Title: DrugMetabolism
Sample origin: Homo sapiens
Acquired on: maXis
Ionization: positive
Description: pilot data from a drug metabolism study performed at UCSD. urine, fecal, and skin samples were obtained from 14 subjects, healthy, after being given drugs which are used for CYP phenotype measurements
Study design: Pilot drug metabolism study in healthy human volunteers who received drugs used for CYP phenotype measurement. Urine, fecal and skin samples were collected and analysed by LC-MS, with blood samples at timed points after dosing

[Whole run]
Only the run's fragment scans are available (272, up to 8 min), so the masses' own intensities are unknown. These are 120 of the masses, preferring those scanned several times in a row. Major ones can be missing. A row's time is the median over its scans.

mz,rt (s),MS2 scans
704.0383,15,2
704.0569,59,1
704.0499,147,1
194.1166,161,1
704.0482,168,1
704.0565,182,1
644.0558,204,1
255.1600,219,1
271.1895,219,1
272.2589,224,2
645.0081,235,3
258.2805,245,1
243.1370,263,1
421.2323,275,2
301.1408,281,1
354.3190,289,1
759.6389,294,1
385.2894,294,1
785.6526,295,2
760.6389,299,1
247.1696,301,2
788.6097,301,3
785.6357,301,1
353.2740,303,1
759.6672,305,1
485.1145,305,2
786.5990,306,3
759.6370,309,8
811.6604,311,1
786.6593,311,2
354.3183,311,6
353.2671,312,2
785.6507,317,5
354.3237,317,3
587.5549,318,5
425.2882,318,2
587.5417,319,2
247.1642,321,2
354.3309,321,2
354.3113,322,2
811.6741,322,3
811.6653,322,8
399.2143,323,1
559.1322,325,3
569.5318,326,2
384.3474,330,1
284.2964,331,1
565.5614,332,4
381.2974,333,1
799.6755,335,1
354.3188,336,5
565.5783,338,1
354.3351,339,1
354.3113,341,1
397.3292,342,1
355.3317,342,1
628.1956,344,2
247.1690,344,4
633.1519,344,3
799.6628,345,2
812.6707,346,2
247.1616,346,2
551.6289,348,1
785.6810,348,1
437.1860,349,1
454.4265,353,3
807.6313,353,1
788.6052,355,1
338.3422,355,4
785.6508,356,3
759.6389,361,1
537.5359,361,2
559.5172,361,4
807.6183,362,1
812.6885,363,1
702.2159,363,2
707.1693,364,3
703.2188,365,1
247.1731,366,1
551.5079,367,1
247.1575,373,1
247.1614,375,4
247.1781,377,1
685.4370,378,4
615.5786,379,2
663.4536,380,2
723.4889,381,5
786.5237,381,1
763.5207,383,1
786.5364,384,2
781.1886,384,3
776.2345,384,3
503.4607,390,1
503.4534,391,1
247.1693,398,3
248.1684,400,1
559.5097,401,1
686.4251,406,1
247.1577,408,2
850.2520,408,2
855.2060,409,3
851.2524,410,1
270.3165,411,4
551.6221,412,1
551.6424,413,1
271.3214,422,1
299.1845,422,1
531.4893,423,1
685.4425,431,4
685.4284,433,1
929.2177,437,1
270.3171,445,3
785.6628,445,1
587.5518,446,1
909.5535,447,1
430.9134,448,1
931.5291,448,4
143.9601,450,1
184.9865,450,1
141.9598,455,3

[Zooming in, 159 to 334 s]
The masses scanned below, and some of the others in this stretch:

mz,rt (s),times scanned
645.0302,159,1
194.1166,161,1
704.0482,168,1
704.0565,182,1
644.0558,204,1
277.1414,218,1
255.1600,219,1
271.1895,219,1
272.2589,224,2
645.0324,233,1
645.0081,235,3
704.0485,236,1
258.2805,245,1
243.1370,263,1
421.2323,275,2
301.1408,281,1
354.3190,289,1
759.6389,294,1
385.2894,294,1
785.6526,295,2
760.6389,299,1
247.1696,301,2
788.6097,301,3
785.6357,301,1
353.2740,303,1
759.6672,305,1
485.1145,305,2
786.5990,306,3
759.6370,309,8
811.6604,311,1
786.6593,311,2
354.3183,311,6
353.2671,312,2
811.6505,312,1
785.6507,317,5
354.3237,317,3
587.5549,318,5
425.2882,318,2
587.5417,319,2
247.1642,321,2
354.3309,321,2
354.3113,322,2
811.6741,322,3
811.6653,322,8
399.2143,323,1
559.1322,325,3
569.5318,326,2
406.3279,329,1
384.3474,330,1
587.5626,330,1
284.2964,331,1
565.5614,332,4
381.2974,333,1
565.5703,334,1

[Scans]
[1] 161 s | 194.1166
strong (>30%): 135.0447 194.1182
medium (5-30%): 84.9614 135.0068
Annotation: Tentative composition C11H16NO2+.
Peaks: m/z 135.0447 C8H7O2+ | m/z 194.1182 C11H16NO2+ (precursor)

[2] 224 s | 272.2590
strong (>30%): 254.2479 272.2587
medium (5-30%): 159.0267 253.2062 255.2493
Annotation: Ion C16H34NO2+, likely [M+H]+ of C16H33NO2; structure open.
Peaks: m/z 254.2479 C16H32NO+ | m/z 272.2587 C16H34NO2+ (precursor)
Possible structures for C16H33NO2 [M+H]+ (probability): 0.37 3-dehydrohexadecasphinganine, CCCCCCCCCCCCCC(=O)C(N)CO | 0.63 not listed

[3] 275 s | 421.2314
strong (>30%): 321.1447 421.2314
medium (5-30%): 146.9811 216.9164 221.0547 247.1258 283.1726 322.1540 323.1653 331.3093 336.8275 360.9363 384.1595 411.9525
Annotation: Likely Tri(butoxyethyl)phosphate, CCCCOCCOP(=O)(OCCOCCCC)OCCOCCCC (C18H39O7P, [M+Na]+).

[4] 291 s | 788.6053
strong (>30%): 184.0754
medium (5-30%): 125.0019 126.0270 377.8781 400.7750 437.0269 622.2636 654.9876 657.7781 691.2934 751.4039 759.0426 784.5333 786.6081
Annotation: Tentative composition C44H85NO8P+. What was isolated is the M+2 isotope of that ion.

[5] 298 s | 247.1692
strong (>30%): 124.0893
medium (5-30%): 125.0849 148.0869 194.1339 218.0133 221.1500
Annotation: Tentative composition C12H19N6+. This scan alone may not settle the call. Some main peaks are unassigned, so the spectrum may be mixed.

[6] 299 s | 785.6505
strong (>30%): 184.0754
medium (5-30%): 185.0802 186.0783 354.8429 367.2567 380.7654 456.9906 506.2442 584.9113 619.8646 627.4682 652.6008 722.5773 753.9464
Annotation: Likely the lipid SM 40:2;O2 (C45H89N2O6P, [M+H]+).
Peaks: m/z 184.0754 C12H10NO+ | m/z 627.4682 C36H68O6P+ | m/z 652.6008 C44H78NO2+ | m/z 722.5773 C43H81NO5P+

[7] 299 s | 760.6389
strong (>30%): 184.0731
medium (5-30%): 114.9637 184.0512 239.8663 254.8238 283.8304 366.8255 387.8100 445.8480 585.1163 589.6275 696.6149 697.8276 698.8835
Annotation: Likely the lipid SM 38:1;O2 (C43H87N2O6P, [M+H]+). What was isolated is the M+1 isotope of that ion.

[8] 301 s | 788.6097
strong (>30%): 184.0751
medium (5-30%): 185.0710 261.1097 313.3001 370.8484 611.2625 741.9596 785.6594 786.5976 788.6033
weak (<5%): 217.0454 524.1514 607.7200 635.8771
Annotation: Tentative composition C44H85NO8P+. What was isolated is the M+2 isotope of that ion.

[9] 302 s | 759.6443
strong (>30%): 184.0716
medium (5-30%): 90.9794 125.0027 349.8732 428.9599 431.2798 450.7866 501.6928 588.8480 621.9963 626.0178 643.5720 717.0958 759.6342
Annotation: Lipid SM 38:1;O2 (C43H87N2O6P, [M+H]+); chains and positions are not fixed. This scan alone may not settle the call.
Peaks: m/z 184.0716 C5H15NO4P+ | m/z 759.6342 C43H88N2O6P+ (precursor)

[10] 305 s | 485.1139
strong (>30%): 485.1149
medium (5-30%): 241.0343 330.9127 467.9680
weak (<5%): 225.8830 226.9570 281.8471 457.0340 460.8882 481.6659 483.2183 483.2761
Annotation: Tentative composition C23H21F3N2NaO3S+. Another ion of the same compound would help confirm this.

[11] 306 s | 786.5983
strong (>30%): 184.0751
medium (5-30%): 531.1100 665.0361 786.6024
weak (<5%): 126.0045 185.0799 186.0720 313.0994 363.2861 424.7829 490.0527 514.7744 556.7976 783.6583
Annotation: Tentative composition C44H85NO8P+.
Peaks: m/z 184.0751 C12H10NO+ | m/z 363.2861 C23H39O3+ | m/z 786.6024 C44H85NO8P+ (precursor)

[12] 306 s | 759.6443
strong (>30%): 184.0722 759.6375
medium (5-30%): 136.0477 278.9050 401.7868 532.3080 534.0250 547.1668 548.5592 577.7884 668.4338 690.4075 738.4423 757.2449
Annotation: Lipid SM 38:1;O2 (C43H87N2O6P, [M+H]+); chains and positions are not fixed. This scan alone may not settle the call.
Peaks: m/z 184.0722 C5H15NO4P+ | m/z 759.6375 C43H88N2O6P+ (precursor)

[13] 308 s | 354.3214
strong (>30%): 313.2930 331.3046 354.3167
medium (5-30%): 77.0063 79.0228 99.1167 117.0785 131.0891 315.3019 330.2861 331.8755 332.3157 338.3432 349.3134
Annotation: Low-mass fragments fit 99.1167 C7H15+. Formula: undetermined. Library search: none.

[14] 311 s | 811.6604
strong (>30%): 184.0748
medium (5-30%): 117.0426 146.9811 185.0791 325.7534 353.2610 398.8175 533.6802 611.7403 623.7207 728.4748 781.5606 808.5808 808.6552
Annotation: Likely the lipid SM 42:3;O2 (C47H91N2O6P, [M+H]+). This scan alone may not settle the call.
Peaks: m/z 117.0426 C7H5N2+ | m/z 184.0748 C12H10NO+

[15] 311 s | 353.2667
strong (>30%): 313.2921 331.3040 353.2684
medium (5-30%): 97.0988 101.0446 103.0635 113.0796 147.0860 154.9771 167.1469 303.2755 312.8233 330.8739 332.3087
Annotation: Tentative composition C19H38NaO4+. Another ion of the same compound would help confirm this. Some main peaks are unassigned, so the spectrum may be mixed.

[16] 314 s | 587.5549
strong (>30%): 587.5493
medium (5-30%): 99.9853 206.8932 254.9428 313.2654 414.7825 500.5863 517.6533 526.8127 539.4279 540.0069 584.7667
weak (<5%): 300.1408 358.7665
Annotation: Tentative composition C36H72N2NaO2+. Another ion of the same compound would help confirm this.

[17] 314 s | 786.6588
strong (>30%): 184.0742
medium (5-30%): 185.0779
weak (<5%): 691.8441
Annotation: A weak lead: SM 40:2;O2, C45H89N2O6P, [M+H]+. What was isolated is the M+1 isotope of that ion.

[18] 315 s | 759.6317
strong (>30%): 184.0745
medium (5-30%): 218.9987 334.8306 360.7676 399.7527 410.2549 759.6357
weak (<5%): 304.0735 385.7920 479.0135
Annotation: Likely the lipid SM 38:1;O2 (C43H87N2O6P, [M+H]+).

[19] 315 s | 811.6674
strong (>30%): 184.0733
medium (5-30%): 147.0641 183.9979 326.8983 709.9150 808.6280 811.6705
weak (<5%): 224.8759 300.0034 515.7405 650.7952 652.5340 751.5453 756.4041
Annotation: Ion C47H92N2O6P+, likely [M+H]+ of C47H91N2O6P; structure open.
Peaks: m/z 183.9979 C3H7NO6P+ | m/z 811.6705 C47H92N2O6P+ (precursor)

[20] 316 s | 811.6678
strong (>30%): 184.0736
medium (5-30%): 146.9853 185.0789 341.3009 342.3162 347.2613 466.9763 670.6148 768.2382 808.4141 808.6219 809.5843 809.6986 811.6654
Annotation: Ion C47H92N2O6P+, likely [M+H]+ of C47H91N2O6P; structure open. Likely class: Sphingolipids.
Peaks: m/z 341.3009 C21H41O3+ | m/z 342.3162 C24H40N+ | m/z 811.6654 C47H92N2O6P+ (precursor)

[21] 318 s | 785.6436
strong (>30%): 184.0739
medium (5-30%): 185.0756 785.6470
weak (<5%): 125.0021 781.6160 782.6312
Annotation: A weak lead: SM 40:2;O2, C45H89N2O6P, [M+H]+. This scan alone may not settle the call.

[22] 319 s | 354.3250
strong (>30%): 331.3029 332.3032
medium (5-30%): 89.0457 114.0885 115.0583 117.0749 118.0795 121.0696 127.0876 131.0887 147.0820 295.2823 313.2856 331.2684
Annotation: Low-mass fragments fit 127.0876 C6H11N2O+. Formula: undetermined. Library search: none.

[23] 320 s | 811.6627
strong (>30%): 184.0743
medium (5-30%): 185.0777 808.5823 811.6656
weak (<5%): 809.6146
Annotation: Ion C47H92N2O6P+, likely [M+H]+ of C47H91N2O6P; structure open.

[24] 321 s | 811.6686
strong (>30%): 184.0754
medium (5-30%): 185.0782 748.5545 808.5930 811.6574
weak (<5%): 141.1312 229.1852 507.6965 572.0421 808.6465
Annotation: Ion C47H92N2O6P+, likely [M+H]+ of C47H91N2O6P; structure open.
Peaks: m/z 184.0754 C12H10NO+ | m/z 811.6574 C47H92N2O6P+ (precursor)

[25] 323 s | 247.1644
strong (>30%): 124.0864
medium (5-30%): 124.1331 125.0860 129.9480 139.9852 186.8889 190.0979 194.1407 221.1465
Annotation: Tentative composition C12H19N6+.
Peaks: m/z 124.0864 C6H10N3+ | m/z 194.1407 C9H16N5+

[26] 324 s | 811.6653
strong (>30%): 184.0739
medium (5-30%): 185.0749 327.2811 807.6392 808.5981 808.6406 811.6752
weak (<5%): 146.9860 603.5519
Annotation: Likely the lipid SM 42:3;O2 (C47H91N2O6P, [M+H]+).

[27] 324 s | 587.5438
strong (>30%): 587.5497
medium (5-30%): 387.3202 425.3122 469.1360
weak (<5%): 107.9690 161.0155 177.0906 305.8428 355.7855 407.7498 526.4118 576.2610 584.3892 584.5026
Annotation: The ion is C36H72N2NaO2+. Another ion of the same compound would help confirm this.

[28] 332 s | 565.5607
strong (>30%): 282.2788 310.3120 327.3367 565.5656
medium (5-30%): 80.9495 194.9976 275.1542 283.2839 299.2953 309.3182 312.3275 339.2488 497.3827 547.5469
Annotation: [M+H]+ of C36H72N2O2; a weak lead is N-[2-(hexadecanoylamino)ethyl]octadecanamide, CCCCCCCCCCCCCCCCCC(=O)NCCNC(=O)CCCCCCCCCCCCCCC or something close to it. This scan alone may not settle the call.
Peaks: m/z 282.2788 C18H36NO+ | m/z 299.2953 C19H39O2+ | m/z 310.3120 C20H40NO+ | m/z 312.3275 C20H42NO+ | m/z 327.3367 C20H43N2O+ | m/z 565.5656 C36H73N2O2+ (precursor)

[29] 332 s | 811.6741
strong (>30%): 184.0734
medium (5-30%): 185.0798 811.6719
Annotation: Ion C47H92N2O6P+, likely [M+H]+ of C47H91N2O6P; structure open.

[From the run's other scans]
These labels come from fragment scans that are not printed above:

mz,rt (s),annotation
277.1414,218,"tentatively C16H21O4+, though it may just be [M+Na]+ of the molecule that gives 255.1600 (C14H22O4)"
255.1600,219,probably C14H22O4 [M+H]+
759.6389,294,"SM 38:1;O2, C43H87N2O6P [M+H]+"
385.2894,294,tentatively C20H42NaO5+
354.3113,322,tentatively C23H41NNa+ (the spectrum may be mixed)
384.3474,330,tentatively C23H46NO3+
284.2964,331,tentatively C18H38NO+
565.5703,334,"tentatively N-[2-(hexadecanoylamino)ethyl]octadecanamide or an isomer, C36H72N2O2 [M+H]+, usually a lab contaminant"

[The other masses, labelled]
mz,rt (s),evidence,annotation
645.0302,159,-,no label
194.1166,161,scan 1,tentatively C11H16NO2+
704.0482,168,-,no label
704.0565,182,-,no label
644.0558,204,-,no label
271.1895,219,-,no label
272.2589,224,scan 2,probably C16H33NO2 [M+H]+
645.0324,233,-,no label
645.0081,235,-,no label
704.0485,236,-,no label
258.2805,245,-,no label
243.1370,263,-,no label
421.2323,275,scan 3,"likely Tri(butoxyethyl)phosphate, C18H39O7P [M+Na]+, usually a lab contaminant"
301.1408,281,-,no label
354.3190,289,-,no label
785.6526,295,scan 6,"likely SM 40:2;O2, C45H89N2O6P [M+H]+"
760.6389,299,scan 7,perhaps an isotope peak of C43H88N2O6P+
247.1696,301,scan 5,tentatively C12H19N6+ (the spectrum may be mixed)
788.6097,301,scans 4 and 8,perhaps an isotope peak of C44H85NO8P+
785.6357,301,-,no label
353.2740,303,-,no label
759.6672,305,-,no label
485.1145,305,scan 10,tentatively C23H21F3N2NaO3S+
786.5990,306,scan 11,tentatively C44H85NO8P+
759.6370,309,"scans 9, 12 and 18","likely SM 38:1;O2, C43H87N2O6P [M+H]+"
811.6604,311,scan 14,"likely SM 42:3;O2, C47H91N2O6P [M+H]+"
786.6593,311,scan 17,perhaps an isotope peak of C45H90N2O6P+
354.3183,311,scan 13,no label
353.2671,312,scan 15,tentatively C19H38NaO4+ (the spectrum may be mixed)
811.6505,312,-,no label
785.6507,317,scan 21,"tentatively SM 40:2;O2, C45H89N2O6P [M+H]+"
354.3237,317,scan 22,no label
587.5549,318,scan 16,tentatively C36H72N2NaO2+
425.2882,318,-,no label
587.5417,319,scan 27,probably C36H72N2NaO2+
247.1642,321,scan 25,tentatively C12H19N6+
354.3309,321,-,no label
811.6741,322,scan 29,probably C47H91N2O6P [M+H]+
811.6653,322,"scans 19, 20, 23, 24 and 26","likely SM 42:3;O2, C47H91N2O6P [M+H]+"
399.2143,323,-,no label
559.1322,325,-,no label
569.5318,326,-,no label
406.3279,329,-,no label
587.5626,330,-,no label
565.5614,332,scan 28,"tentatively N-[2-(hexadecanoylamino)ethyl]octadecanamide or an isomer, C36H72N2O2 [M+H]+, usually a lab contaminant"
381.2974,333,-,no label